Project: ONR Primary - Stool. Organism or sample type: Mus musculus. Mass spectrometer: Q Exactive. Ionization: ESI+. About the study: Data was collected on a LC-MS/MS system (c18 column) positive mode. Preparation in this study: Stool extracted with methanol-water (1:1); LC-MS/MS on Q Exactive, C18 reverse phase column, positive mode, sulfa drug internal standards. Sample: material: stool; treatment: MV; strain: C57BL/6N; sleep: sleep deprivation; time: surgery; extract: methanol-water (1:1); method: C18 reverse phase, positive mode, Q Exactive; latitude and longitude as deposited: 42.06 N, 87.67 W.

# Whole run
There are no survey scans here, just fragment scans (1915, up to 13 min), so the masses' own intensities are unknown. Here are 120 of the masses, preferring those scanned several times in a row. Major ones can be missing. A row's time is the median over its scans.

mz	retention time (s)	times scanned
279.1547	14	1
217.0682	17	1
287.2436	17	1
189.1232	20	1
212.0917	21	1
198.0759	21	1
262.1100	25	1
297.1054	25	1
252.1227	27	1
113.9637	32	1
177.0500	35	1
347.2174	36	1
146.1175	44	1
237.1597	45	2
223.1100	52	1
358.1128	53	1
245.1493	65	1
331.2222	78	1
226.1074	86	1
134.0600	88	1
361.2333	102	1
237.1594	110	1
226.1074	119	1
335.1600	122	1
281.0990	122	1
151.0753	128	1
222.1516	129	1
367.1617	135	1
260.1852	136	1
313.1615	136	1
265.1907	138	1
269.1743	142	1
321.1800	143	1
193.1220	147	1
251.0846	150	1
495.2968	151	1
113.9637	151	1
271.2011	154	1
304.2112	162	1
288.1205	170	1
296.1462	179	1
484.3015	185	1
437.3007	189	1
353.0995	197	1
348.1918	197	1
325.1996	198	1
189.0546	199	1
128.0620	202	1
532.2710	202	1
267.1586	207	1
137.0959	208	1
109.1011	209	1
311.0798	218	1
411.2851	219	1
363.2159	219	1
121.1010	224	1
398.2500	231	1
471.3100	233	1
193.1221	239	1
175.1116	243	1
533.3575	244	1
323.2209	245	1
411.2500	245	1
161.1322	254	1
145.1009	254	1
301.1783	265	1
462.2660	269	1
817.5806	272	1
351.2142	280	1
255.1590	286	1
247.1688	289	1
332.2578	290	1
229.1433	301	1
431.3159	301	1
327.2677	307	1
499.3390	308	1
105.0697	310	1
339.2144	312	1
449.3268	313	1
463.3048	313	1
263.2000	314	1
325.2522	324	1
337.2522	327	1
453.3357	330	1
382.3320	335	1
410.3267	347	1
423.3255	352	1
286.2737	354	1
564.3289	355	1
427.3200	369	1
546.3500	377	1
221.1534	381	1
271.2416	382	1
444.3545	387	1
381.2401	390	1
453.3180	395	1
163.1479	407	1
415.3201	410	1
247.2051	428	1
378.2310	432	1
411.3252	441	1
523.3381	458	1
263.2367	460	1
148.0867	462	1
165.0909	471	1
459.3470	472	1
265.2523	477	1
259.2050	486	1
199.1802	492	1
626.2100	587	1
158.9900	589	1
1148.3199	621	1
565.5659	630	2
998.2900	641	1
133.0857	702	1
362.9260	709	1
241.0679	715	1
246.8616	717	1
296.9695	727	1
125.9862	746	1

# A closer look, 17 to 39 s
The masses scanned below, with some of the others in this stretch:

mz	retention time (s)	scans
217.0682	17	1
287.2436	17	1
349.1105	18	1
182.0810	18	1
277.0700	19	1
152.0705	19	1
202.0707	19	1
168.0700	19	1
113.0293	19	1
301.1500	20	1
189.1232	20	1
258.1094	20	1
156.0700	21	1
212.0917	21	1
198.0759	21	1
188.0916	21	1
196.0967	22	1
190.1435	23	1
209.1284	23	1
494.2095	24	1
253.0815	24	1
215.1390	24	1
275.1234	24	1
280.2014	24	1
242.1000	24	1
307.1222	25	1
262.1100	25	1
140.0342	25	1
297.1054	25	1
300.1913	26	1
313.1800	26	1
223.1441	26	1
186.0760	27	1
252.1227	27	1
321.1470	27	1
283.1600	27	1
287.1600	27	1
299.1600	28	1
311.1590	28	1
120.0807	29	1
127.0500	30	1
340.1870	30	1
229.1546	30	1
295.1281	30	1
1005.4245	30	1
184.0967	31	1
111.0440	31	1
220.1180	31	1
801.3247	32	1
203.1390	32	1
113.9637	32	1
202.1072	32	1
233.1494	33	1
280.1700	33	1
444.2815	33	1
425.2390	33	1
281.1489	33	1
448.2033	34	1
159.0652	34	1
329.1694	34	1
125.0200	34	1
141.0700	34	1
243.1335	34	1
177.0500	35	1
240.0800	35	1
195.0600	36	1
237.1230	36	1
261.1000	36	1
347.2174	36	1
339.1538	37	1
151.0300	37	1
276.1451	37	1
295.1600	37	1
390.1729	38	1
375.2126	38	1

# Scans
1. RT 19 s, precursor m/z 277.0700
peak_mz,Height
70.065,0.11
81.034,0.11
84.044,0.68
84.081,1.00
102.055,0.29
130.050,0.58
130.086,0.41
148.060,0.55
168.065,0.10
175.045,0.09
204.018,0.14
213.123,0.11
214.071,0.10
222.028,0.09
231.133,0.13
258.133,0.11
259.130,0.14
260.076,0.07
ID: Low-mass fragments fit 168.065 C8H10NO3+, 130.086 C6H12NO2+, 130.050 C5H8NO3+, 102.055 C4H8NO2+, 84.081 C5H10N+, 84.044 C4H6NO+, 81.034 C5H5O+, 70.065 C4H8N+. Commonly read as 84.081 (lysine or pipecolate immonium), 84.044 (glutamate or glutamine fragment), though other structures fit.

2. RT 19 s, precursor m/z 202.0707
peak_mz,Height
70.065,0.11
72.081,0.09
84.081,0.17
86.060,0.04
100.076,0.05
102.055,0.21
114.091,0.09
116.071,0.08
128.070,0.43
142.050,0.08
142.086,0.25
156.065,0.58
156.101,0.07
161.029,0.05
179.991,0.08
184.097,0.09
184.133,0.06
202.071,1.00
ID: Composition C8H12NO5+; not identified further. Confidence 0.99.
Fragment ions: 70.065 C4H8N+ loss of C4H4O5 | 72.081 C4H10N+ loss of C4H2O5 | 84.081 C5H10N+ loss of C3H2O5 | 86.060 C4H8NO+ loss of C4H4O4 | 100.076 C5H10NO+ loss of C3H2O4 | 102.055 C4H8NO2+ loss of C4H4O3 | 114.091 C6H12NO+ loss of C2O4 | 116.071 C5H10NO2+ loss of C3H2O3 | 128.070 C6H10NO2+ loss of C2H2O3 | 142.050 C6H8NO3+ loss of C2H4O2 | 156.065 C7H10NO3+ loss of CH2O2 | 202.071 precursor

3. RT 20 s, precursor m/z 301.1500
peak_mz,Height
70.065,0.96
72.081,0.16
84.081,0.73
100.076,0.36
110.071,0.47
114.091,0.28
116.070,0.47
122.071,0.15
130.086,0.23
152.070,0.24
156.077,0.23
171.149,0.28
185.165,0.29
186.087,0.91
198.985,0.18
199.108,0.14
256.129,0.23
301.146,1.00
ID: Neutral losses: CH3NO to 256.129. Candidate ion formulas, none certain: C12H21N4O5+, score 0.52. If right, neutral C12H20N4O5, [M+H]+. If C12H21N4O5+: fragments: 256.129 C11H18N3O4+, 199.108 C9H15N2O3+, 186.087 C7H12N3O3+, 185.165 C10H21N2O+, 171.149 C9H19N2O+, 156.077 C6H10N3O2+, 152.070 C8H10NO2+, 130.086 C6H12NO2+, 122.071 C6H8N3+, 116.070 C5H10NO2+, 114.091 C6H12NO+, 110.071 C5H8N3+, 100.076 C5H10NO+, 84.081 C5H10N+, 72.081 C4H10N+, 70.065 C4H8N+.

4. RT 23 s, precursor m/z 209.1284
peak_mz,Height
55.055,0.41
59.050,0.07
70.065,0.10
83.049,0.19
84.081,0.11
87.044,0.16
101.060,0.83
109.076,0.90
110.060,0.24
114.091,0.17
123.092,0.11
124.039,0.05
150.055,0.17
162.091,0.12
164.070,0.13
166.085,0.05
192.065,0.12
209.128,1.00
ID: Tentative composition C11H17N2O2+. Confidence 0.84.
Fragment ions: 55.055 C4H7+ loss of C7H10N2O2 | 59.050 C3H7O+ loss of C8H10N2O | 70.065 C4H8N+ loss of C7H9NO2 | 83.049 C5H7O+ loss of C6H10N2O | 84.081 C5H10N+ loss of C6H7NO2 | 87.044 C4H7O2+ loss of C7H10N2 | 101.060 C5H9O2+ loss of C6H8N2 | 109.076 C6H9N2+ loss of C5H8O2 | 110.060 C6H8NO+ loss of C5H9NO | 114.091 C6H12NO+ loss of C5H5NO | 123.092 C7H11N2+ loss of C4H6O2 | 124.039 C6H6NO2+ loss of C5H11N | 150.055 C8H8NO2+ loss of C3H9N | 162.091 C10H12NO+ loss of CH5NO | 164.070 C9H10NO2+ loss of C2H7N | 166.085 C9H12NO2+ loss of C2H5N | 209.128 precursor

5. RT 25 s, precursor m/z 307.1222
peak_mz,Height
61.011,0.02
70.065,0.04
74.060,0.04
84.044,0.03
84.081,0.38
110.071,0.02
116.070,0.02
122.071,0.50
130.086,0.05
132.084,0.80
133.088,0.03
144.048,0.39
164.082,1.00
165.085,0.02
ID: Ion C14H19N4O2S+, likely [M]+ of C14H19N4O2S; structure open. Confidence 0.98.
Fragment ions: 70.065 C4H8N+ | 74.060 C3H8NO+ | 84.081 C5H10N+ | 122.071 C6H8N3+ loss of C8H11NO2S | 130.086 C6H12NO2+ loss of C8H7N3S | 132.084 C6H14NS+ loss of C8H5N3O2 | 144.048 C6H10NOS+ loss of C8H9N3O | 164.082 C8H10N3O+ loss of C6H9NOS
Ranked candidates for C14H19N4O2S [M]+: CC(=O)OCCc1sc[n+](Cc2cnc(C)nc2N)c1C: 23% | CC(=O)Nc1nc(C)ncc1C[n+]1csc(CCO)c1C (in silico): 13% | CC(=O)Nc1ccc(C[n+]2csc(CCO)c2C)c(N)n1: 4% | not listed: 60%

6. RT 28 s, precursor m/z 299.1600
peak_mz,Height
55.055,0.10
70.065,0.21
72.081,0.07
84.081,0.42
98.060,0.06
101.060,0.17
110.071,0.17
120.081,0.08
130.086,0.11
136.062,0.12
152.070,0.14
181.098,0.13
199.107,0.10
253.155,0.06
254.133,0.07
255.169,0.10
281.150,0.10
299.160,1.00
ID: Composition C14H23N2O5+; not identified further. Confidence 0.97.
Fragment ions: 55.055 C4H7+ | 70.065 C4H8N+ | 72.081 C4H10N+ | 84.081 C5H10N+ | 98.060 C5H8NO+ | 101.060 C5H9O2+ loss of C9H14N2O3 | 120.081 C8H10N+ loss of C6H13NO5 | 130.086 C6H12NO2+ loss of C8H11NO3 | 152.070 C8H10NO2+ loss of C6H13NO3 | 181.098 C9H13N2O2+ loss of C5H10O3 | 199.107 C9H15N2O3+ loss of C5H8O2 | 253.155 C13H21N2O3+ loss of CH2O2 | 255.169 C13H23N2O3+ loss of CO2 | 281.150 C14H21N2O4+ loss of H2O | 299.160 precursor

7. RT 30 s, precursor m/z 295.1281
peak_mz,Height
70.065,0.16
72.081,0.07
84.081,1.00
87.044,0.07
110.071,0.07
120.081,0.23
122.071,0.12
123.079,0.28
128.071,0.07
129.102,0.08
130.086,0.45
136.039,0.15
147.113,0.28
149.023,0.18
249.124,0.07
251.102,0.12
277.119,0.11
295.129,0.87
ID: Ion C14H19N2O5+, likely [M+H]+ of C14H18N2O5; structure open. Confidence 0.75.
Fragment ions: 70.065 C4H8N+ | 72.081 C4H10N+ | 84.081 C5H10N+ | 87.044 C4H7O2+ | 120.081 C8H10N+ loss of C6H9NO5 | 128.071 C6H10NO2+ loss of C8H9NO3 | 129.102 C6H13N2O+ loss of C8H6O4 | 130.086 C6H12NO2+ loss of C8H7NO3 | 136.039 C7H6NO2+ loss of C7H13NO3 | 147.113 C6H15N2O2+ loss of C8H4O3 | 149.023 C8H5O3+ loss of C6H14N2O2 | 249.124 C13H17N2O3+ loss of CH2O2 | 251.102 C12H15N2O4+ loss of C2H4O | 277.119 C14H17N2O4+ loss of H2O | 295.129 precursor

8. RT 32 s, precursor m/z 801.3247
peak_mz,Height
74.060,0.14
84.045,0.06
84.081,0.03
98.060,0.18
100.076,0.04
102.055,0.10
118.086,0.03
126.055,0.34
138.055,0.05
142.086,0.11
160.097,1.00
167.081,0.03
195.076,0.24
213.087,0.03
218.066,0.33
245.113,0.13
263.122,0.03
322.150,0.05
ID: Low-mass fragments fit 160.097 C7H14NO3+, 142.086 C7H12NO2+, 138.055 C7H8NO2+, 126.055 C6H8NO2+, 102.055 C4H8NO2+, 98.060 C5H8NO+, 84.045 C4H6NO+, 74.060 C3H8NO+.

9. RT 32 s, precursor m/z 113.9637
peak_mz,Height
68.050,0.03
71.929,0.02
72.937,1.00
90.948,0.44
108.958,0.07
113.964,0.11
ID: Likely iron adduct ion: FeC2H4NO+. Confidence 0.97.

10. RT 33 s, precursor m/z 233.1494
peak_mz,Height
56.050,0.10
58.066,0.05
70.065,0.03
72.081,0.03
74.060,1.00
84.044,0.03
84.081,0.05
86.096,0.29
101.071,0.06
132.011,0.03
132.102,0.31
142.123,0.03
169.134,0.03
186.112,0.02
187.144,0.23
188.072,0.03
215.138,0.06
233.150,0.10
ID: Ion C10H21N2O4+, likely [M+H]+ of C10H20N2O4; structure open. Confidence 0.99.
Fragment ions: 56.050 C3H6N+ loss of C7H15NO4 | 58.066 C3H8N+ loss of C7H13NO4 | 74.060 C3H8NO+ loss of C7H13NO3 | 84.081 C5H10N+ loss of C5H11NO4 | 86.096 C5H12N+ loss of C5H9NO4 | 101.071 C4H9N2O+ loss of C6H12O3 | 132.102 C6H14NO2+ loss of C4H7NO2 | 187.144 C9H19N2O2+ loss of CH2O2 | 215.138 C10H19N2O3+ loss of H2O | 233.150 precursor

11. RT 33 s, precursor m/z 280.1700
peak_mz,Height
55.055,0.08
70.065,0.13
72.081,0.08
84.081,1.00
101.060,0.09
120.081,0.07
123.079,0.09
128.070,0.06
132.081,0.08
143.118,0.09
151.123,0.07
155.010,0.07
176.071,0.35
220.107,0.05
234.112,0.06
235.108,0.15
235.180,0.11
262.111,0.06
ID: Low-mass fragments fit 143.118 C7H15N2O+, 132.081 C9H10N+, 120.081 C8H10N+, 101.060 C5H9O2+, 84.081 C5H10N+, 72.081 C4H10N+, 70.065 C4H8N+, 55.055 C4H7+. Commonly read as 84.081 (lysine or pipecolate immonium), though other structures fit.

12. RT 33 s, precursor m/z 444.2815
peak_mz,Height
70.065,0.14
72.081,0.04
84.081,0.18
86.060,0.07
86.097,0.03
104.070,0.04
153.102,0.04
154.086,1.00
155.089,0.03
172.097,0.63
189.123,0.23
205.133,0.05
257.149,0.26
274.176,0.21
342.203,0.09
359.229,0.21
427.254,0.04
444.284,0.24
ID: Low-mass fragments fit 172.097 C8H14NO3+, 154.086 C8H12NO2+, 86.060 C4H8NO+, 84.081 C5H10N+, 70.065 C4H8N+. Commonly read as 84.081 (lysine or pipecolate immonium), though other structures fit.

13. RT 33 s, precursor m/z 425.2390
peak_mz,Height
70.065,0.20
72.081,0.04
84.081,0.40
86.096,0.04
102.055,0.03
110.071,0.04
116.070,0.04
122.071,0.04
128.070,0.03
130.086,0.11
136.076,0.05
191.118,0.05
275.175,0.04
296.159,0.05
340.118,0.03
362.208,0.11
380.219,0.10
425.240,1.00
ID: Ion C20H33N4O6+, likely [2M+H]+ of C10H16N2O3; structure open. Another ion of the same compound would help confirm this. Confidence 0.77.
Fragment ions: 70.065 C4H8N+ | 72.081 C4H10N+ | 84.081 C5H10N+ | 86.096 C5H12N+ | 102.055 C4H8NO2+ | 110.071 C5H8N3+ | 116.070 C5H10NO2+ | 122.071 C6H8N3+ | 128.070 C6H10NO2+ | 130.086 C6H12NO2+ | 136.076 C8H10NO+ | 191.118 C11H15N2O+ | 275.175 C16H23N2O2+ loss of C4H10N2O4 | 296.159 C14H22N3O4+ loss of C6H11NO2 | 362.208 C19H28N3O4+ loss of CH5NO2 | 380.219 C19H30N3O5+ loss of CH3NO | 425.240 precursor

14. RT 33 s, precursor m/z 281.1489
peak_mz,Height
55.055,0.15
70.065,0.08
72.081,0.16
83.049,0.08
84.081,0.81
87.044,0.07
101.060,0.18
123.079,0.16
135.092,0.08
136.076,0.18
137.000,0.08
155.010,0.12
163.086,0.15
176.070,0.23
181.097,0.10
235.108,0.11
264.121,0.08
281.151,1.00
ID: Tentative composition C14H21N2O4+. Confidence 0.59.
Fragment ions: 55.055 C4H7+ | 70.065 C4H8N+ | 72.081 C4H10N+ | 83.049 C5H7O+ loss of C9H14N2O3 | 84.081 C5H10N+ loss of C9H11NO4 | 87.044 C4H7O2+ loss of C10H14N2O2 | 101.060 C5H9O2+ loss of C9H12N2O2 | 135.092 C8H11N2+ loss of C6H10O4 | 136.076 C8H10NO+ loss of C6H11NO3 | 163.086 C9H11N2O+ loss of C5H10O3 | 176.070 C10H10NO2+ loss of C4H11NO2 | 181.097 C9H13N2O2+ loss of C5H8O2 | 235.108 C12H15N2O3+ loss of C2H6O | 281.151 precursor
Ranked candidates for C14H20N2O4 [M+H]+: 2-(5-aminopentanoylamino)-3-(4-hydroxyphenyl)propanoic acid, NCCCCC(=O)NC(Cc1ccc(O)cc1)C(=O)O: 21% | Val-Tyr, CC(C)C(N)C(=O)NC(Cc1ccc(O)cc1)C(=O)O: 15% | not listed: 64%

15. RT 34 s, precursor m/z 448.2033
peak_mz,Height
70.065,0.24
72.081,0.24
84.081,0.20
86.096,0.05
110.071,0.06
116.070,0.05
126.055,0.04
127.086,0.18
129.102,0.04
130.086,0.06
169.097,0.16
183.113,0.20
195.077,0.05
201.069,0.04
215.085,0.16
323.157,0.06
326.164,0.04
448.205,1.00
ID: Low-mass fragments fit 169.097 C8H13N2O2+, 130.086 C6H12NO2+, 129.102 C6H13N2O+, 126.055 C6H8NO2+, 116.070 C5H10NO2+, 110.071 C5H8N3+, 86.096 C5H12N+, 84.081 C5H10N+, 72.081 C4H10N+, 70.065 C4H8N+. Commonly read as 110.071 (histidine immonium), 86.096 (leucine or isoleucine immonium), 84.081 (lysine or pipecolate immonium), though other structures fit.

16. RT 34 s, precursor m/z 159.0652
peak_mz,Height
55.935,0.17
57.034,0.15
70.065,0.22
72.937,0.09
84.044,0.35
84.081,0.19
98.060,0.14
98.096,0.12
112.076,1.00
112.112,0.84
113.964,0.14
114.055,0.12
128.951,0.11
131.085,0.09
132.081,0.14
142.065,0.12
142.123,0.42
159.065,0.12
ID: Low-mass fragments fit 114.055 C5H8NO2+, 98.060 C5H8NO+, 84.044 C4H6NO+, 57.034 C3H5O+. Commonly read as 84.044 (glutamate or glutamine fragment), though other structures fit.

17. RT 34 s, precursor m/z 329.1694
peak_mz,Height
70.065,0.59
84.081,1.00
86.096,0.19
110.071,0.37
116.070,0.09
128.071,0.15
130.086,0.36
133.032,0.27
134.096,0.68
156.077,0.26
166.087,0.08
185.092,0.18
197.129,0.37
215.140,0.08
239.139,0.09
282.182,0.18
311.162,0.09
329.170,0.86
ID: Candidate ion formulas, none certain: C15H25N2O6+, score 0.50. If right, neutral C15H24N2O6, [M+H]+. If C15H25N2O6+: fragments: 239.139 C12H19N2O3+, 215.140 C10H19N2O3+, 197.129 C10H17N2O2+, 185.092 C8H13N2O3+, 166.087 C9H12NO2+, 134.096 C9H12N+, 130.086 C6H12NO2+, 128.071 C6H10NO2+, 116.070 C5H10NO2+, 86.096 C5H12N+, 84.081 C5H10N+, 70.065 C4H8N+.

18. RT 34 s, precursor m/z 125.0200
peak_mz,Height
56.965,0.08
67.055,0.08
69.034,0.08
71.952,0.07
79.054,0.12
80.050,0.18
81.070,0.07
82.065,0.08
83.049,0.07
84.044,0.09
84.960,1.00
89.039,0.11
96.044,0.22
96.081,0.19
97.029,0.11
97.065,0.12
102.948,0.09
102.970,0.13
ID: Likely inorganic or metal-containing ion. A better scan would help confirm this. Confidence 0.78.

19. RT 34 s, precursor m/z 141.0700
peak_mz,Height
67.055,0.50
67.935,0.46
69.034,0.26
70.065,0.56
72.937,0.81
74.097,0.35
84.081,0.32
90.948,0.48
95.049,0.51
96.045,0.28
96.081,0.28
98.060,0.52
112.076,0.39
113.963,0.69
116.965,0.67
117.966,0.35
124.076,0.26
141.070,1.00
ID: Unassigned.

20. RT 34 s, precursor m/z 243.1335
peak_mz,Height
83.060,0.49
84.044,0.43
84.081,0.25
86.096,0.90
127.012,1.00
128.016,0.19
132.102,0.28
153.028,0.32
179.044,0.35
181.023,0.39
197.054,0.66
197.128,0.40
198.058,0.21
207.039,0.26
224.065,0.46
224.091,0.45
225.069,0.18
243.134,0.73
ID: Composition C11H19N2O4+; not identified further. A better scan would help confirm this.

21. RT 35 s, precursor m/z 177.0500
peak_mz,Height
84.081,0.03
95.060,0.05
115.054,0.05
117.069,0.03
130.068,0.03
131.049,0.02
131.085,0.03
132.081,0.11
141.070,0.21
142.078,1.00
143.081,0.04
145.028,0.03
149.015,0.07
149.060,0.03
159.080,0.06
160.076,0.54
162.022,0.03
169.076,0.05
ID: Unassigned.

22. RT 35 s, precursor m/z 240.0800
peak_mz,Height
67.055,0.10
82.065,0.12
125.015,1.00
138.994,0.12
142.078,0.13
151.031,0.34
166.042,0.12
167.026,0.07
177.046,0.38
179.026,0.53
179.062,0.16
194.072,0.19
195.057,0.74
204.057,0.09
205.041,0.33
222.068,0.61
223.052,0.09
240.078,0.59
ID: Low-mass fragments fit 82.065 C5H8N+, 67.055 C5H7+.

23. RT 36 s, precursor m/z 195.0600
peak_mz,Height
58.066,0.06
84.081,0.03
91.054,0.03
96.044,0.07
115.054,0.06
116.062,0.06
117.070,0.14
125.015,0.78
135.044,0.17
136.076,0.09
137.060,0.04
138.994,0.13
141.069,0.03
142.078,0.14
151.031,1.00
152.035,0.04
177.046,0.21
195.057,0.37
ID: Low-mass fragments fit 136.076 C8H10NO+, 117.070 C9H9+, 115.054 C9H7+, 96.044 C5H6NO+.

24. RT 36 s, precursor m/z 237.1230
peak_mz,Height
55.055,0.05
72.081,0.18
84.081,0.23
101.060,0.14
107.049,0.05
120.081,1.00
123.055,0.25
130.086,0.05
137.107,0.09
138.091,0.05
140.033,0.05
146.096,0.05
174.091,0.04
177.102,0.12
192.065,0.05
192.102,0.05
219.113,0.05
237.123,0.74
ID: Ion C12H17N2O3+, likely [M+H]+ of C12H16N2O3; structure open. Confidence 0.72.
Fragment ions: 55.055 C4H7+ loss of C8H10N2O3 | 72.081 C4H10N+ loss of C8H7NO3 | 84.081 C5H10N+ loss of C7H7NO3 | 101.060 C5H9O2+ loss of C7H8N2O | 107.049 C7H7O+ loss of C5H10N2O2 | 120.081 C8H10N+ loss of C4H7NO3 | 123.055 C6H7N2O+ loss of C6H10O2 | 130.086 C6H12NO2+ loss of C6H5NO | 137.107 C8H13N2+ loss of C4H4O3 | 138.091 C8H12NO+ loss of C4H5NO2 | 146.096 C10H12N+ loss of C2H5NO3 | 174.091 C11H12NO+ loss of CH5NO2 | 177.102 C10H13N2O+ loss of C2H4O2 | 192.065 C10H10NO3+ loss of C2H7N | 192.102 C11H14NO2+ loss of CH3NO | 219.113 C12H15N2O2+ loss of H2O | 237.123 precursor

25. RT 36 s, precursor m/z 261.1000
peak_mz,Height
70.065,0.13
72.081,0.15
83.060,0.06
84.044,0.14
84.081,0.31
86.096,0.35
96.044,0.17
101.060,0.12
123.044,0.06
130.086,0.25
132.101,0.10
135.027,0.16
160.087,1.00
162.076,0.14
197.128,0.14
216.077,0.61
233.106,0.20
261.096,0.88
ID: Neutral losses: CO to 233.106. Low-mass fragments fit 130.086 C6H12NO2+, 123.044 C7H7O2+, 101.060 C5H9O2+, 96.044 C5H6NO+, 86.096 C5H12N+, 84.081 C5H10N+, 84.044 C4H6NO+, 83.060 C4H7N2+, 72.081 C4H10N+, 70.065 C4H8N+. Commonly read as 86.096 (leucine or isoleucine immonium), 84.081 (lysine or pipecolate immonium), though other structures fit.

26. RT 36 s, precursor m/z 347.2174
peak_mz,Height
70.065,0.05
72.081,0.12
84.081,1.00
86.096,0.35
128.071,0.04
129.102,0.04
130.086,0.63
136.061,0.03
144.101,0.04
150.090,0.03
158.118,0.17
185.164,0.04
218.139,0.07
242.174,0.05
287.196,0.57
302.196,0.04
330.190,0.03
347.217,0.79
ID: Ion C16H31N2O6+, likely [M+H]+ of C16H30N2O6; structure open. Confidence 0.72.
Fragment ions: 70.065 C4H8N+ | 72.081 C4H10N+ | 84.081 C5H10N+ | 86.096 C5H12N+ | 130.086 C6H12NO2+ | 158.118 C8H16NO2+ loss of C8H15NO4 | 218.139 C10H20NO4+ loss of C6H11NO2 | 242.174 C13H24NO3+ loss of C3H7NO3 | 287.196 C14H27N2O4+ loss of C2H4O2 | 302.196 C15H28NO5+ loss of CH3NO | 347.217 precursor

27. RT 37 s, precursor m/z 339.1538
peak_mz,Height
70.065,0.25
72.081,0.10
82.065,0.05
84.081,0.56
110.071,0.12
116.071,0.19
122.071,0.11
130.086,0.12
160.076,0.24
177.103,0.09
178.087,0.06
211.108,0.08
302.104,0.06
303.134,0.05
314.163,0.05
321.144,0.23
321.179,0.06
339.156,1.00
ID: Ion C16H23N2O6+, likely [M+H]+ of C16H22N2O6; structure open. Confidence 0.78.
Fragment ions: 70.065 C4H8N+ | 72.081 C4H10N+ | 82.065 C5H8N+ | 84.081 C5H10N+ | 116.071 C5H10NO2+ | 130.086 C6H12NO2+ | 160.076 C10H10NO+ loss of C6H13NO5 | 177.103 C10H13N2O+ loss of C6H10O5 | 178.087 C10H12NO2+ loss of C6H11NO4 | 211.108 C10H15N2O3+ loss of C6H8O3 | 303.134 C16H19N2O4+ loss of 2 H2O | 321.144 C16H21N2O5+ loss of H2O | 339.156 precursor

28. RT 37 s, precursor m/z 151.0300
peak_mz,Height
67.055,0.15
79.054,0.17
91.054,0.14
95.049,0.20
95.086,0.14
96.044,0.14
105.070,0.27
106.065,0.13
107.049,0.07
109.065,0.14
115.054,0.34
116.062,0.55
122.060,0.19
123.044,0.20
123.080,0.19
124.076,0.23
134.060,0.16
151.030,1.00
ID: Neutral losses: HCl to 115.054. Low-mass fragments fit 115.054 C9H7+, 91.054 C7H7+. Commonly read as 91.054 (benzyl or tropylium), though other structures fit.

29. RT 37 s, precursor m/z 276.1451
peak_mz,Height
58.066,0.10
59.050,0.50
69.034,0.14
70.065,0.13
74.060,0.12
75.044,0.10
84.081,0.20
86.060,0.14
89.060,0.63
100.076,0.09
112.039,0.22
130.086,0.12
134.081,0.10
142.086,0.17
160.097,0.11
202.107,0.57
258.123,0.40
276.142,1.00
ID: Neutral losses: C6H10O4 to 130.086. Low-mass fragments fit 160.097 C7H14NO3+, 142.086 C7H12NO2+, 134.081 C5H12NO3+, 130.086 C6H12NO2+, 112.039 C5H6NO2+, 100.076 C5H10NO+, 89.060 C4H9O2+, 86.060 C4H8NO+, 84.081 C5H10N+, 75.044 C3H7O2+, 74.060 C3H8NO+, 70.065 C4H8N+, 69.034 C4H5O+, 59.050 C3H7O+, 58.066 C3H8N+. Commonly read as 89.060 (polyethylene glycol unit), 84.081 (lysine or pipecolate immonium), 70.065 (proline immonium), though other structures fit.

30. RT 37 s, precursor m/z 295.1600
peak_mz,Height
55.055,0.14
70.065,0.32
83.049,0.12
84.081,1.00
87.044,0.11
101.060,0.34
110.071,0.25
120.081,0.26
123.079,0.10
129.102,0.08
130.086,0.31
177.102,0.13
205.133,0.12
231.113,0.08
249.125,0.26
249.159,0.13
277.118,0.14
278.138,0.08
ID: Low-mass fragments fit 130.086 C6H12NO2+, 120.081 C8H10N+, 110.071 C5H8N3+, 87.044 C4H7O2+, 84.081 C5H10N+, 83.049 C5H7O+, 70.065 C4H8N+, 55.055 C4H7+. Commonly read as 120.081 (phenylalanine immonium), 110.071 (histidine immonium), 84.081 (lysine or pipecolate immonium), though other structures fit.

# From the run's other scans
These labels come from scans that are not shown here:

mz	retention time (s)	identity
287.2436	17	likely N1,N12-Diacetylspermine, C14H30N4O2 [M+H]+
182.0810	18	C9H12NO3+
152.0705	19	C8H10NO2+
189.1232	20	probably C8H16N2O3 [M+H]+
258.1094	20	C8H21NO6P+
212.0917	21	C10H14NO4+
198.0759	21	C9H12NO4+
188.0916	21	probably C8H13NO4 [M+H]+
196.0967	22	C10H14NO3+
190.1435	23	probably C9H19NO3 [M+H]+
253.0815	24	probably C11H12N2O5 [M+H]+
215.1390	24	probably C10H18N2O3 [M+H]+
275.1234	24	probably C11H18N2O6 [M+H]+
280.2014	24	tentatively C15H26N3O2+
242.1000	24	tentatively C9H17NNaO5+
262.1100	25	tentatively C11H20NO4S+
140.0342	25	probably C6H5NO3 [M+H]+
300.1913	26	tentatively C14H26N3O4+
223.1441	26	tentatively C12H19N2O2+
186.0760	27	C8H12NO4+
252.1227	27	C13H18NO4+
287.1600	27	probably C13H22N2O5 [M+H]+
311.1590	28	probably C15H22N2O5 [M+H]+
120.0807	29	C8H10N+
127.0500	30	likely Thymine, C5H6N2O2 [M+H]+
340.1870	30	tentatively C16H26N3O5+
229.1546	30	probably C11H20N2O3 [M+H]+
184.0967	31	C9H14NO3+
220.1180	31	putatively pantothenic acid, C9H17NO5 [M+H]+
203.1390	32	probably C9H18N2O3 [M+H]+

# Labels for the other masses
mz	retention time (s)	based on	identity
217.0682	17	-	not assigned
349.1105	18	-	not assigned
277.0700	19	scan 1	not assigned
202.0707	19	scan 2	C8H12NO5+
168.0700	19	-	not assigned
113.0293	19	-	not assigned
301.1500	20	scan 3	not assigned
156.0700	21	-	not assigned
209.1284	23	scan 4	tentatively C11H17N2O2+
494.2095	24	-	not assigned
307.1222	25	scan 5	probably C14H19N4O2S [M]+
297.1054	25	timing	probably [M+Na]+ of the molecule that gives 275.1234 (C11H18N2O6)
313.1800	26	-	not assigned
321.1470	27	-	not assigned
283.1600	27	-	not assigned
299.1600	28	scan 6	C14H23N2O5+
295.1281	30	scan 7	probably C14H18N2O5 [M+H]+
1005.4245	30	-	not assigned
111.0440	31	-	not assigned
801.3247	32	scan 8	not assigned
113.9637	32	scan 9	probably an iron adduct ion
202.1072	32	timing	probably [M+H-H2O]+ of the molecule that gives 220.1180 (putatively pantothenic acid)
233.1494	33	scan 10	probably C10H20N2O4 [M+H]+
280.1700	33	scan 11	not assigned
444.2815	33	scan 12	not assigned
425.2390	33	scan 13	probably C10H16N2O3 [2M+H]+
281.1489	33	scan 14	tentatively C14H21N2O4+
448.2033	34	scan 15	not assigned
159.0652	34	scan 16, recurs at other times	not assigned (perhaps background, or a peak's tail)
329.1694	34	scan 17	not assigned
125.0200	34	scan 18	probably an inorganic or metal-containing ion
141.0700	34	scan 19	not assigned
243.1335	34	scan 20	probably C11H19N2O4+
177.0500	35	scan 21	not assigned
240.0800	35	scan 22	not assigned
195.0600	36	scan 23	not assigned
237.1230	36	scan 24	probably C12H16N2O3 [M+H]+
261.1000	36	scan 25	not assigned
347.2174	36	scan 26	probably C16H30N2O6 [M+H]+
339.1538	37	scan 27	probably C16H22N2O6 [M+H]+
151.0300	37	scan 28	not assigned
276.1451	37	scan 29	not assigned
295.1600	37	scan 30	not assigned
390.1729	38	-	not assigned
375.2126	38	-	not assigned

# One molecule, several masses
- At 24 s, 2 masses probably come from one molecule, C11H18N2O6: 275.1234 [M+H]+ and 297.1054 [M+Na]+.
- At 31 s, 2 masses probably come from one molecule, putatively pantothenic acid (C9H17NO5): 220.1180 [M+H]+ and 202.1072 [M+H-H2O]+.